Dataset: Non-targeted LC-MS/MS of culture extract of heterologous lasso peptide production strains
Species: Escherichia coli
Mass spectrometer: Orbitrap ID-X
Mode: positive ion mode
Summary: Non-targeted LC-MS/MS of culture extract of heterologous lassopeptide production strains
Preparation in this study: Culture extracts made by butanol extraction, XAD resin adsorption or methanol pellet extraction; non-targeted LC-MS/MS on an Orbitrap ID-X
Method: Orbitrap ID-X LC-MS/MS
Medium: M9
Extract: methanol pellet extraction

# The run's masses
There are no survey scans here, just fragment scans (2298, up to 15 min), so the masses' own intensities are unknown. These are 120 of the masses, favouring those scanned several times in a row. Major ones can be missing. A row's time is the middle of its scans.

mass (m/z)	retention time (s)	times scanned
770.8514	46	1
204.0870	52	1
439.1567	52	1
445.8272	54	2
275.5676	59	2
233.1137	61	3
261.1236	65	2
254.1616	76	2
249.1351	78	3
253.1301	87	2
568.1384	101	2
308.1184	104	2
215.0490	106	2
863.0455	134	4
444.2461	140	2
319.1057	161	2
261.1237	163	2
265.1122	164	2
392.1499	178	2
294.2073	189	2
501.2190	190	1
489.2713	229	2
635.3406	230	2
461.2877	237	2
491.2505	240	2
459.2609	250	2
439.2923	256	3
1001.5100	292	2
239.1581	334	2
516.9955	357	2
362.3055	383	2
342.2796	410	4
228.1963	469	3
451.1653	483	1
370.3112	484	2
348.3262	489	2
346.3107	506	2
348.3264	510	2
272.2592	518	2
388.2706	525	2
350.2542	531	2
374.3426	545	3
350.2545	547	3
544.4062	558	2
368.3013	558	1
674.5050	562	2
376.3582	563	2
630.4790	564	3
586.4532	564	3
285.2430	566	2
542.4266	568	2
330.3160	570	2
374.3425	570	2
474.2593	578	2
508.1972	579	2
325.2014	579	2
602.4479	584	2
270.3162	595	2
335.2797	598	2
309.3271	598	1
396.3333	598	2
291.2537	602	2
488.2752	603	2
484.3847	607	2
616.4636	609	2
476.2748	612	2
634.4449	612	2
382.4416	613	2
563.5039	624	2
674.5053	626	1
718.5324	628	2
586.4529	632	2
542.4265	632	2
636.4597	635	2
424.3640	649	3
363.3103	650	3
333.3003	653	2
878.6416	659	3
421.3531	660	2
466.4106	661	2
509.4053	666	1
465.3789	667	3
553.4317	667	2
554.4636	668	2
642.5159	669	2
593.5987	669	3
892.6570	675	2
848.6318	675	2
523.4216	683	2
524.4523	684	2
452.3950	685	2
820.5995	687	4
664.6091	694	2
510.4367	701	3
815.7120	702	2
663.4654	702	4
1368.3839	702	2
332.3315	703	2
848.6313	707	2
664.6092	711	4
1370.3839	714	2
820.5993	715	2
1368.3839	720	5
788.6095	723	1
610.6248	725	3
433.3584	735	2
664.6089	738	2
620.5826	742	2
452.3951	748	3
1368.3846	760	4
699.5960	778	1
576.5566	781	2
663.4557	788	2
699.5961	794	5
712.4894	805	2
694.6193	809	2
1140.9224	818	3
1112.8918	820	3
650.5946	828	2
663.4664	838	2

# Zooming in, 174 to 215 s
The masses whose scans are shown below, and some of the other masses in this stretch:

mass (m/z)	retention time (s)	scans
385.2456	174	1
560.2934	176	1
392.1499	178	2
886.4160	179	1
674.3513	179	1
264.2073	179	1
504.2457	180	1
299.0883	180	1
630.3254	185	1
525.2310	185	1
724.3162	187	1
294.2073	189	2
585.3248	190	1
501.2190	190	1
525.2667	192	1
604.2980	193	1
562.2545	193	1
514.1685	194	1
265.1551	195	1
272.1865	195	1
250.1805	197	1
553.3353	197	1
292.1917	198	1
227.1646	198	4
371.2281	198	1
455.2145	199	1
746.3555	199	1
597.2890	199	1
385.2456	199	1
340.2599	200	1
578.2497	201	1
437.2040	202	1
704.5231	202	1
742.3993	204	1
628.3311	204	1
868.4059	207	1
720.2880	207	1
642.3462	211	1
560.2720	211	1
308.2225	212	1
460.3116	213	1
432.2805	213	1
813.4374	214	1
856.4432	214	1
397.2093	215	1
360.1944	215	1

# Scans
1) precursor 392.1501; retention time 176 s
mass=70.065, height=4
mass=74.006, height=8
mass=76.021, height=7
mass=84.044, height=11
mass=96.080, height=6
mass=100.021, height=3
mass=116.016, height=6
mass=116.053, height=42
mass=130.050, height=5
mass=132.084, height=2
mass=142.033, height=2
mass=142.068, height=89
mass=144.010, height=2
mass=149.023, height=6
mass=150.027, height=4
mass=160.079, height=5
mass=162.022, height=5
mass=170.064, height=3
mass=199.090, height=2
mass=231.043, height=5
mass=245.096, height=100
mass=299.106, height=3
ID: Low-mass fragments fit 130.050 C5H8NO3+, 96.080 C6H10N+, 84.044 C4H6NO+.

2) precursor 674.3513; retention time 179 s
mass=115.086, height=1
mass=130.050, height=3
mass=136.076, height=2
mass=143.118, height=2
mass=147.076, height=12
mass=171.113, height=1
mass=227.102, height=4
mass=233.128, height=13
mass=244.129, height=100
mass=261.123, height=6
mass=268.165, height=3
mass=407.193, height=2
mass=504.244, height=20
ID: Tentatively CC(N)C(=O)NC(C(=O)N1CCCC1C(=O)NC(Cc1ccc(O)cc1)C(=O)N1CCCC1C(=O)NC(CCC(N)=O)C(=O)O)C(C)C or a related isomer (C32H47N7O9, [M+H]+).
Annotated peaks:
504.244 C24H34N5O7+ loss of C8H14N2O2
261.123 C14H17N2O3+
244.129 C10H18N3O4+
233.128 C13H17N2O2+
227.102 C10H15N2O4+
147.076 C5H11N2O3+

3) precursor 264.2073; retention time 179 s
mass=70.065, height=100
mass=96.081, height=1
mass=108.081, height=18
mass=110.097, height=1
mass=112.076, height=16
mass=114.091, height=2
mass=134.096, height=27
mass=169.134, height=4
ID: C15H26N3O+; most likely C15H25N3O as [M+H]+. No structure assigned.
Annotated peaks:
134.096 C9H12N+ loss of C6H14N2O
112.076 C6H10NO+ loss of C9H16N2
108.081 C7H10N+ loss of C8H16N2O
70.065 C4H8N+ loss of C11H18N2O

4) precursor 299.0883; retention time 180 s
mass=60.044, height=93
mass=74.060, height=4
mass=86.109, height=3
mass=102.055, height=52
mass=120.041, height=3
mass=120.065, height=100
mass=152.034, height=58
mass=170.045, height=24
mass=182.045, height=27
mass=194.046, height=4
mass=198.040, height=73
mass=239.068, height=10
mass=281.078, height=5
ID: Ion formula probably C12H15N2O7+.
Annotated peaks:
198.040 C8H8NO5+ loss of C4H7NO2
182.045 C8H8NO4+ loss of C4H7NO3
170.045 C7H8NO4+ loss of C5H7NO3
152.034 C7H6NO3+ loss of C5H9NO4
120.065 C4H10NO3+ loss of C8H5NO4
102.055 C4H8NO2+ loss of C8H7NO5
60.044 C2H6NO+

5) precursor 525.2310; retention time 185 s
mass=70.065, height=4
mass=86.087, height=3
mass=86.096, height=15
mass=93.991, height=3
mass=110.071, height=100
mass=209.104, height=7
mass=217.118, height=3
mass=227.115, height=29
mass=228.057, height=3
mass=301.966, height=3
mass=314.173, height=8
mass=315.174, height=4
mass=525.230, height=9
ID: C22H33N6O9+; most likely C22H32N6O9 as [M+H]+. No structure assigned.
Annotated peaks:
525.230 precursor
227.115 C9H15N4O3+
209.104 C9H13N4O2+
110.071 C5H8N3+
86.096 C5H12N+
70.065 C4H8N+

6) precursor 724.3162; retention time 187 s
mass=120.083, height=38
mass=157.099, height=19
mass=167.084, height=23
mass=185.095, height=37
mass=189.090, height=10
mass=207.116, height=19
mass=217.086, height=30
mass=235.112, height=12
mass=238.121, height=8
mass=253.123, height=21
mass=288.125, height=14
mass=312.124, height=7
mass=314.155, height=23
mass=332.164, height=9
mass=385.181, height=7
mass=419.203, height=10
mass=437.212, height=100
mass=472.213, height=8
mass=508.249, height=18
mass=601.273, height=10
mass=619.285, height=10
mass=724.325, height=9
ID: C31H46N7O13+; most likely C31H45N7O13 as [M+H]+. No structure assigned. A better scan would help confirm this.
Annotated peaks:
619.285 C29H41N5O10+•
332.164 C22H22NO2+
314.155 C10H24N3O8+
312.124 C19H14N5+
253.123 C17H17O2+
235.112 C17H15O+
217.086 C13H13O3+
207.116 C16H15+
189.090 C12H13O2+
185.095 C13H13O+

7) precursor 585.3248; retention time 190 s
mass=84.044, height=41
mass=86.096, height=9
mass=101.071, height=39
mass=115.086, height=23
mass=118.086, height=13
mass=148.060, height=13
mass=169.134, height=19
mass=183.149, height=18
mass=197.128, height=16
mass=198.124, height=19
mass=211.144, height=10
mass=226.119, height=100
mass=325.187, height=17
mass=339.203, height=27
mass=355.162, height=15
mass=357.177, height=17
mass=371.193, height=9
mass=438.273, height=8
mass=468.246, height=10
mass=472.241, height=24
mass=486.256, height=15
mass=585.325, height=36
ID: Tentatively CC(C)CC(NC(=O)C(CCC(N)=O)NC(=O)C1CCCN1C(=O)C(N)C(C)C)C(=O)NC(CCC(=O)O)C(=O)O or a related isomer (C26H44N6O9, [M+H]+).
Annotated peaks:
585.325 precursor
486.256 C21H36N5O8+ loss of C5H9NO
357.177 C15H25N4O6+
355.162 C15H23N4O6+
339.203 C16H27N4O4+
325.187 C15H25N4O4+
226.119 C10H16N3O3+
211.144 C11H19N2O2+
198.124 C9H16N3O2+
197.128 C10H17N2O2+
183.149 C10H19N2O+
169.134 C9H17N2O+
148.060 C5H10NO4+
118.086 C5H12NO2+
115.086 C5H11N2O+
101.071 C4H9N2O+
86.096 C5H12N+
84.044 C4H6NO+
Structure candidates for C26H44N6O9 [M+H]+, most likely first:
CC(C)CC(NC(=O)C(CCC(N)=O)NC(=O)C1CCCN1C(=O)C(N)C(C)C)C(=O)NC(CCC(=O)O)C(=O)O, p=22%
CCC(C)C(NC(=O)C(CCC(N)=O)NC(=O)C1CCCN1C(=O)C(N)C(C)C)C(=O)NC(CCC(=O)O)C(=O)O (in silico), p=4%
none of these, p=74%

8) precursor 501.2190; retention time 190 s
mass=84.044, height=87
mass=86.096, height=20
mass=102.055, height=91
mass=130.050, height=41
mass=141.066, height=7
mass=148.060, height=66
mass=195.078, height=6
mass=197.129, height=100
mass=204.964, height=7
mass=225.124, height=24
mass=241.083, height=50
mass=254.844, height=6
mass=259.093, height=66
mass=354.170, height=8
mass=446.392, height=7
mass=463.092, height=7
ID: C21H33N4O10+; most likely C21H32N4O10 as [M+H]+. No structure assigned.
Annotated peaks:
259.093 C10H15N2O6+
241.083 C10H13N2O5+
225.124 C11H17N2O3+
197.129 C10H17N2O2+
148.060 C5H10NO4+
141.066 C6H9N2O2+
130.050 C5H8NO3+
102.055 C4H8NO2+
86.096 C5H12N+
84.044 C4H6NO+
Structure candidates for C21H32N4O10 [M+H]+, most likely first:
CC(C)CC(NC(=O)C1CCC(=O)N1)C(=O)NC(CCC(=O)O)C(=O)NC(CCC(=O)O)C(=O)O (in silico), p=13%
CCC(C)C(NC(=O)C1CCC(=O)N1)C(=O)NC(CCC(=O)O)C(=O)NC(CCC(=O)O)C(=O)O (in silico), p=5%
none of these, p=82%

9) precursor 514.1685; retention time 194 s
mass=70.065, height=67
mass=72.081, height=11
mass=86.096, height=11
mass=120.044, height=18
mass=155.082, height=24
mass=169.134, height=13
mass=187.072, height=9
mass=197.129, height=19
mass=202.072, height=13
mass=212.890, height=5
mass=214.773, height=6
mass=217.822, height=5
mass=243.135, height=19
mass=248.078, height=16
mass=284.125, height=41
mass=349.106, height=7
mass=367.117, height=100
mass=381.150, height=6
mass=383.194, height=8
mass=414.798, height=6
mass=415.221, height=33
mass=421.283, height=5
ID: Ion formula probably C22H24N7O8+.
Annotated peaks:
284.125 C13H14N7O+
248.078 C10H10N5O3+
243.135 C12H15N6+
202.072 C9H8N5O+
197.129 C10H17N2O2+
187.072 C8H7N6+
169.134 C9H17N2O+
155.082 C7H11N2O2+
120.044 C7H6NO+
86.096 C5H12N+
72.081 C4H10N+
70.065 C4H8N+
Structure candidates for C22H23N7O8 [M+H]+, most likely first:
CC(O)C(=O)Nc1nc2ncc(CNc3ccc(C(=O)NC(CCC(=O)O)C(=O)O)cc3)nc2c(=O)[nH]1 (in silico), p=9%
CC(Nc1nc2ncc(CNc3ccc(C(=O)NC(CCC(=O)O)C(=O)O)cc3)nc2c(=O)[nH]1)C(=O)O, p=3%
none of these, p=88%

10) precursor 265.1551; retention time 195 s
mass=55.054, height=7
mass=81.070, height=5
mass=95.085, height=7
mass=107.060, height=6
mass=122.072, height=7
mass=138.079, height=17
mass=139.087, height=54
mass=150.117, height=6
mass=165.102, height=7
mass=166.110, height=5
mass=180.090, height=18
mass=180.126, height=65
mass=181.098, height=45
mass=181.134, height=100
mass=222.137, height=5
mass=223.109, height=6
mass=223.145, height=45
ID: Ion formula probably C14H21N2O3+.
Annotated peaks:
223.145 C12H19N2O2+ loss of C2H2O
181.134 C10H17N2O+ loss of C4H4O2
181.098 C9H13N2O2+ loss of C5H8O
180.126 C10H16N2O+•
180.090 C9H12N2O2+•
165.102 C9H13N2O+ loss of C5H8O2
139.087 C7H11N2O+ loss of C7H10O2
138.079 C7H10N2O+•
107.060 C6H7N2+ loss of C8H14O3
95.085 C7H11+ loss of C7H10N2O3
81.070 C6H9+ loss of C8H12N2O3
55.054 C4H7+

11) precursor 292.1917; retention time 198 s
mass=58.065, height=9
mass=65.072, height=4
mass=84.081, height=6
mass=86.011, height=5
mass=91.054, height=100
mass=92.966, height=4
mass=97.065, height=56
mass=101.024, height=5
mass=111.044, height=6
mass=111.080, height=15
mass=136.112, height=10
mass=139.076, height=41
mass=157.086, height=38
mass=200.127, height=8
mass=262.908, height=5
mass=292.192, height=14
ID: Ion formula probably C17H26NO3+.
Annotated peaks:
292.192 precursor
200.127 C10H18NO3+ loss of C7H8
157.086 C8H13O3+ loss of C9H13N
139.076 C8H11O2+ loss of C9H15NO
136.112 C9H14N+ loss of C8H12O3
111.080 C7H11O+ loss of C10H15NO2
111.044 C6H7O2+ loss of C11H19NO
101.024 C4H5O3+ loss of C13H21N
97.065 C6H9O+ loss of C11H17NO2
91.054 C7H7+
84.081 C5H10N+
58.065 C3H8N+

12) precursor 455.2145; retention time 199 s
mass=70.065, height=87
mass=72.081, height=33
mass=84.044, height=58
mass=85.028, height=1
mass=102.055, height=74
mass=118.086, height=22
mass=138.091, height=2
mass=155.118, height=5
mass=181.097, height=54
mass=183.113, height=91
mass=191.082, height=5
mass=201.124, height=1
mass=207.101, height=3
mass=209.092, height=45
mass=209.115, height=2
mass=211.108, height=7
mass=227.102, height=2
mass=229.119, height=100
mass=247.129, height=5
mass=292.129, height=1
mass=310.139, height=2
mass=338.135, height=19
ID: C20H31N4O8+; most likely C20H30N4O8 as [M+H]+. No structure assigned.
Annotated peaks:
338.135 C15H20N3O6+ loss of C5H11NO2
247.129 C10H19N2O5+
229.119 C10H17N2O4+
211.108 C10H15N2O3+
209.092 C10H13N2O3+
191.082 C10H11N2O2+
183.113 C9H15N2O2+
181.097 C9H13N2O2+
155.118 C8H15N2O+
118.086 C5H12NO2+
102.055 C4H8NO2+
84.044 C4H6NO+
72.081 C4H10N+
70.065 C4H8N+
Structure candidates for C20H32N4O9 [M+H-H2O]+, most likely first:
CC(C)C(NC(=O)C(CCC(=O)O)NC(=O)C1CCCN1C(=O)C(N)CCC(=O)O)C(=O)O (in silico), p=10%
none of these, p=90%

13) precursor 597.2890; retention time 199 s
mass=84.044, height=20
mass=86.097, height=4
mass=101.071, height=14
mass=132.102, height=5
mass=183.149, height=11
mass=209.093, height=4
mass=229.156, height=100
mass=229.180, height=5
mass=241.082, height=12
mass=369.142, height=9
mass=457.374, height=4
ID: C26H41N6O10+; most likely C26H40N6O10 as [M+H]+. No structure assigned.

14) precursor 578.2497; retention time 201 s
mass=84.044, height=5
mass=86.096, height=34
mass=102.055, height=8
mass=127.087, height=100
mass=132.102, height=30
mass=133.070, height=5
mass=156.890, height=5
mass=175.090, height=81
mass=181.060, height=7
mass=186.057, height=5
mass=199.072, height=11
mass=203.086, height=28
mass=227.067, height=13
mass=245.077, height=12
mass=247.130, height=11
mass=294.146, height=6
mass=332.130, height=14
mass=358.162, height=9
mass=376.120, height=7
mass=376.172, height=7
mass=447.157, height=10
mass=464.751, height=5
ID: C23H40N5O10S+; most likely C23H39N5O10S as [M+H]+. No structure assigned. Likely class: Carboxylic acids and derivatives.
Annotated peaks:
447.157 C22H27N2O6S+
376.172 C15H26N3O8+
332.130 C9H22N3O10+
245.077 C9H13N2O6+
199.072 C8H11N2O4+
181.060 C8H9N2O3+
175.090 C7H15N2OS+
132.102 C6H14NO2+
127.087 C6H11N2O+
102.055 C4H8NO2+
86.096 C5H12N+
84.044 C4H6NO+
Structure candidates for C23H39N5O10S [M+H]+, most likely first:
CCC(C)C(NC(=O)C(CC(=O)O)NC(=O)C(CCC(=O)O)NC(=O)C(CCSC)NC(=O)C(C)N)C(=O)O (in silico), p=10%
none of these, p=90%

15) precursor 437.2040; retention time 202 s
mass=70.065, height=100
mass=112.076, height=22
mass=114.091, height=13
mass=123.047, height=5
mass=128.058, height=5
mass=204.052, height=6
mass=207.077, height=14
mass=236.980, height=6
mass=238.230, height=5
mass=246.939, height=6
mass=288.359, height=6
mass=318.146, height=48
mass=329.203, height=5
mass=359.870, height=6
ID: Ion formula probably C20H29N4O7+. Another ion of the same compound would help confirm this.
Annotated peaks:
207.077 C10H11N2O3+
114.091 C6H12NO+
112.076 C6H10NO+
70.065 C4H8N+

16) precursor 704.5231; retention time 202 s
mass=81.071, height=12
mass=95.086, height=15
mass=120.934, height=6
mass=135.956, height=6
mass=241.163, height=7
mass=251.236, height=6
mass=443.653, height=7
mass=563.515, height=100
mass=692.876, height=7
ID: The ion is C38H75NO8P+.
Annotated peaks:
563.515 C33H72O4P+ loss of C5H3NO4
251.236 C17H31O+
95.086 C7H11+
81.071 C6H9+

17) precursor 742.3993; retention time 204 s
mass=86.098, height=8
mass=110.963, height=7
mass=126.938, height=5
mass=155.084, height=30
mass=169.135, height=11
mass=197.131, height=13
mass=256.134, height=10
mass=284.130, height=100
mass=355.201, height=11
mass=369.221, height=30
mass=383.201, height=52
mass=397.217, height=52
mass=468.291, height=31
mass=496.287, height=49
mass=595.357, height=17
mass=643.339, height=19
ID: C33H56N7O12+; most likely C33H55N7O12 as [M+H]+. No structure assigned. A better scan would help confirm this.
Annotated peaks:
643.339 C29H49N5O11+•
369.221 C27H29O+
355.201 C21H27N2O3+
256.134 C16H18NO2+
Structure candidates for C33H55N7O12 [M+H]+, most likely first:
CCC(C)C(NC(=O)C(CCC(=O)O)NC(=O)CNC(=O)C1CCCN1C(=O)C(N)C(C)C)C(=O)NC(C(=O)NC(CCC(=O)O)C(=O)O)C(C)C, p=44%
none of these, p=56%

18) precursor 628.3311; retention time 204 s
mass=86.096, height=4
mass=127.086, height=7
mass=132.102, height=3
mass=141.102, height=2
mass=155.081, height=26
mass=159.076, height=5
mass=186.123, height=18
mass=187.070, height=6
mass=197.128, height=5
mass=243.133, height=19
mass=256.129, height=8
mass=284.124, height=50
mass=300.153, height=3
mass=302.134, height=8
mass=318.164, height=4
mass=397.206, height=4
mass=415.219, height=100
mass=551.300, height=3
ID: C27H46N7O10+; most likely C27H45N7O10 as [M+H]+. No structure assigned.
Annotated peaks:
415.219 C18H31N4O7+
302.134 C12H20N3O6+
284.124 C12H18N3O5+
256.129 C11H18N3O4+
243.133 C11H19N2O4+
197.128 C10H17N2O2+
186.123 C8H16N3O2+
159.076 C6H11N2O3+
155.081 C7H11N2O2+
127.086 C6H11N2O+
Structure candidates for C27H45N7O10 [M+H]+, most likely first:
CCC(C)C(NC(=O)C(CCC(=O)O)NC(=O)CNC(=O)C1CCCN1C(=O)C(NC(=O)C(N)CC(N)=O)C(C)C)C(=O)O (in silico), p=8%
CC(C)CC(NC(=O)C(CCC(=O)O)NC(=O)CNC(=O)C1CCCN1C(=O)C(NC(=O)C(N)CC(N)=O)C(C)C)C(=O)O (in silico), p=3%
none of these, p=89%

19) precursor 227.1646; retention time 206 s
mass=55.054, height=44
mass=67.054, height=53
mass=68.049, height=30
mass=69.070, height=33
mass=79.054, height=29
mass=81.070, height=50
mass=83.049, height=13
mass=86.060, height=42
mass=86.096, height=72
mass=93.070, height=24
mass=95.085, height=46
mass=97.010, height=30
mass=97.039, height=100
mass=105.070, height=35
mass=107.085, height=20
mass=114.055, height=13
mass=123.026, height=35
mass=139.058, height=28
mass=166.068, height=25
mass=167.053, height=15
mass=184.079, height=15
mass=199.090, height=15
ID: Low-mass fragments fit 107.085 C8H11+, 95.085 C7H11+, 93.070 C7H9+, 83.049 C5H7O+, 81.070 C6H9+, 79.054 C6H7+, 69.070 C5H9+, 67.054 C5H7+, 55.054 C4H7+.

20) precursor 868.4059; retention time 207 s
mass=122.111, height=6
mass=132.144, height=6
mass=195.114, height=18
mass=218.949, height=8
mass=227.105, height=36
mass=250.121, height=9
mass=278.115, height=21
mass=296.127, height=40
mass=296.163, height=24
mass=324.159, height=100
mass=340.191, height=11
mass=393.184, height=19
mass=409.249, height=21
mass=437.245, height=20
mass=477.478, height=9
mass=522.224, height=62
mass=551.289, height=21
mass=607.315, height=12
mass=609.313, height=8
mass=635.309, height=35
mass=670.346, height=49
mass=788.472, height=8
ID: C37H58N9O15+; most likely C37H57N9O15 as [M+H]+. No structure assigned. Likely class: Polypeptides.
Annotated peaks:
409.249 C25H33N2O3+
340.191 C21H26NO3+
324.159 C20H22NO3+
296.127 C18H18NO3+
278.115 C14H12N7+
227.105 C13H13N3O+•
195.114 C10H15N2O2+

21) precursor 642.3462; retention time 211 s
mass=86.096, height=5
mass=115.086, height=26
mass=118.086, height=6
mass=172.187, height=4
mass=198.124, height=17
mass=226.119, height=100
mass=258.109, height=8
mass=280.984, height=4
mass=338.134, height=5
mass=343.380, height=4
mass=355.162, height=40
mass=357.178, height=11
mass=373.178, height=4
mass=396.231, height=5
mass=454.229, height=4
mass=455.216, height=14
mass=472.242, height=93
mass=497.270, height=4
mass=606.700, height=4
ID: C28H48N7O10+; most likely C28H47N7O10 as [M+H]+. No structure assigned.
Annotated peaks:
497.270 C22H37N6O7+ loss of C6H11NO3
455.216 C25H31N2O6+
454.229 C20H32N5O7+ loss of C8H16N2O3
355.162 C17H25NO7+•
338.134 C15H20N3O6+
226.119 C10H16N3O3+
198.124 C9H16N3O2+
118.086 C5H12NO2+
115.086 C5H11N2O+
86.096 C5H12N+
Structure candidates for C28H47N7O10 [M+H]+, most likely first:
CCC(C)C(NC(=O)CN)C(=O)N1CCCC1C(=O)NC(CCC(N)=O)C(=O)NC(CCC(=O)O)C(=O)NC(C(=O)O)C(C)C (in silico), p=10%
none of these, p=90%

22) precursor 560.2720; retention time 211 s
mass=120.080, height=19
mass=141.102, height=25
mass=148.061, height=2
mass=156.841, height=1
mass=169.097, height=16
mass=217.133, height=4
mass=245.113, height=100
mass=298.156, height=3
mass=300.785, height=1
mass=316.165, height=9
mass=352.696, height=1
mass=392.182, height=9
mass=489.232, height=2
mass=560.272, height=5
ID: [M+H]+ of C27H37N5O8; probably CC(N)C(=O)N1CCCC1C(=O)NC(Cc1ccccc1)C(=O)N1CCCC1C(=O)NC(CCC(=O)O)C(=O)O or a near isomer.
Annotated peaks:
560.272 precursor
316.165 C17H22N3O3+
245.113 C10H17N2O5+
217.133 C13H17N2O+
169.097 C8H13N2O2+
141.102 C7H13N2O+
120.080 C8H10N+

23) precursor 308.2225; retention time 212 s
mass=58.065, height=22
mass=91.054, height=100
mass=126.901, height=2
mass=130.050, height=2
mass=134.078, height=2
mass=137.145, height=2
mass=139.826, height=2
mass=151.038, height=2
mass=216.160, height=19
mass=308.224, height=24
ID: Ion formula probably C18H30NO3+.
Annotated peaks:
308.224 precursor
216.160 C11H22NO3+ loss of C7H8
91.054 C7H7+
58.065 C3H8N+

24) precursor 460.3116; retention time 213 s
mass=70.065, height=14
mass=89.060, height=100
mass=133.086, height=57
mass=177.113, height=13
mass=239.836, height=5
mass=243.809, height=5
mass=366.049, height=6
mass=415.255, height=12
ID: C20H46NO10+; most likely C20H42O10 as [M+NH4]+. No structure assigned.
Annotated peaks:
415.255 C18H39O10+ loss of C2H7N
133.086 C6H13O3+
89.060 C4H9O2+
Structure candidates for C20H42O10 [M+NH4]+, most likely first:
PEG-10EO, CCOCCOCCOCCOCCOCCOCCOCCOCCOCCO, p=39%
none of these, p=61%

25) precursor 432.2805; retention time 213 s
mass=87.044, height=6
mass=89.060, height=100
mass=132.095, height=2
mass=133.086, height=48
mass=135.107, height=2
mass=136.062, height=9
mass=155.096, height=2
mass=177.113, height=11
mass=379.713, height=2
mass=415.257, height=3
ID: [M+NH4]+ of C18H38O10, probably Nonaethylene glycol, OCCOCCOCCOCCOCCOCCOCCOCCOCCO.
Annotated peaks:
177.113 C8H17O4+ from *CCOCCOCCOCCO
133.086 C6H13O3+ from *CCOCCOCCO
89.060 C4H9O2+ from *CCOCCO
87.044 C4H7O2+
Structure candidates for C18H38O10 [M+NH4]+, most likely first:
Nonaethylene glycol, OCCOCCOCCOCCOCCOCCOCCOCCOCCO, p=87%
none of these, p=13%

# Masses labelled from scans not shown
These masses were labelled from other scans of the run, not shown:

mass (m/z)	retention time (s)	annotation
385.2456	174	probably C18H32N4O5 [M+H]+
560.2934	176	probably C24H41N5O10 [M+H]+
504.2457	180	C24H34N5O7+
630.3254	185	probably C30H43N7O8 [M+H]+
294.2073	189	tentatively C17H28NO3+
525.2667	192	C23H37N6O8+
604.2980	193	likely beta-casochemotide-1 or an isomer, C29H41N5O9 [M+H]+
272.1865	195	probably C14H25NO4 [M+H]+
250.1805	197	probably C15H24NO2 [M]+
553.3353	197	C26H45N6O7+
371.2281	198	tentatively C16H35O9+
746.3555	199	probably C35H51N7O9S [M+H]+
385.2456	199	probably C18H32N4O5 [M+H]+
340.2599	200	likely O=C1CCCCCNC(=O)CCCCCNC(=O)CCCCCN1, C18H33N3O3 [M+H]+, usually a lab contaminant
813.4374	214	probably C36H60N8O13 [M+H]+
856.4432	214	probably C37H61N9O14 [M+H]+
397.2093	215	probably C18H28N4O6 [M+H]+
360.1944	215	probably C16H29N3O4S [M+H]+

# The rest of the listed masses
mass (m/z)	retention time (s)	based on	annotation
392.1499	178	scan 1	unassigned
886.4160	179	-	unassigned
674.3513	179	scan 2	tentatively CC(N)C(=O)NC(C(=O)N1CCCC1C(=O)NC(Cc1ccc(O)cc1)C(=O)N1CCCC1C(=O)NC(CCC(N)=O)C(=O)O)C(C)C or an isomer, C32H47N7O9 [M+H]+
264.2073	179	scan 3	probably C15H25N3O [M+H]+
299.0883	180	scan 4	tentatively C12H15N2O7+
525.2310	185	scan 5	probably C22H32N6O9 [M+H]+
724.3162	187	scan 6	probably C31H45N7O13 [M+H]+
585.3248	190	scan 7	tentatively CC(C)CC(NC(=O)C(CCC(N)=O)NC(=O)C1CCCN1C(=O)C(N)C(C)C)C(=O)NC(CCC(=O)O)C(=O)O or an isomer, C26H44N6O9 [M+H]+
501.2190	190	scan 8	probably C21H32N4O10 [M+H]+
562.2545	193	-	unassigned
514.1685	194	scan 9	tentatively C22H24N7O8+
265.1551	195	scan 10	tentatively C14H21N2O3+
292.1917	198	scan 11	tentatively C17H26NO3+
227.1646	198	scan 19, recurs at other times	unassigned (perhaps background, or a peak's tail)
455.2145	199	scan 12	probably C20H30N4O8 [M+H]+
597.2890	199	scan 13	probably C26H40N6O10 [M+H]+
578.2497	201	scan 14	probably C23H39N5O10S [M+H]+
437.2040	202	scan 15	tentatively C20H29N4O7+
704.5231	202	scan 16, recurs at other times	C38H75NO8P+ (perhaps background, or a peak's tail)
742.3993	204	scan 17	probably C33H55N7O12 [M+H]+
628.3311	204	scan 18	probably C27H45N7O10 [M+H]+
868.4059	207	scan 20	probably C37H57N9O15 [M+H]+
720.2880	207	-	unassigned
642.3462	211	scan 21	probably C28H47N7O10 [M+H]+
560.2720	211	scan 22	likely CC(N)C(=O)N1CCCC1C(=O)NC(Cc1ccccc1)C(=O)N1CCCC1C(=O)NC(CCC(=O)O)C(=O)O or an isomer, C27H37N5O8 [M+H]+
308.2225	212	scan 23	tentatively C18H30NO3+
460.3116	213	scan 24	probably C20H42O10 [M+NH4]+
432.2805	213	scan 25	likely Nonaethylene glycol, C18H38O10 [M+NH4]+, usually a lab contaminant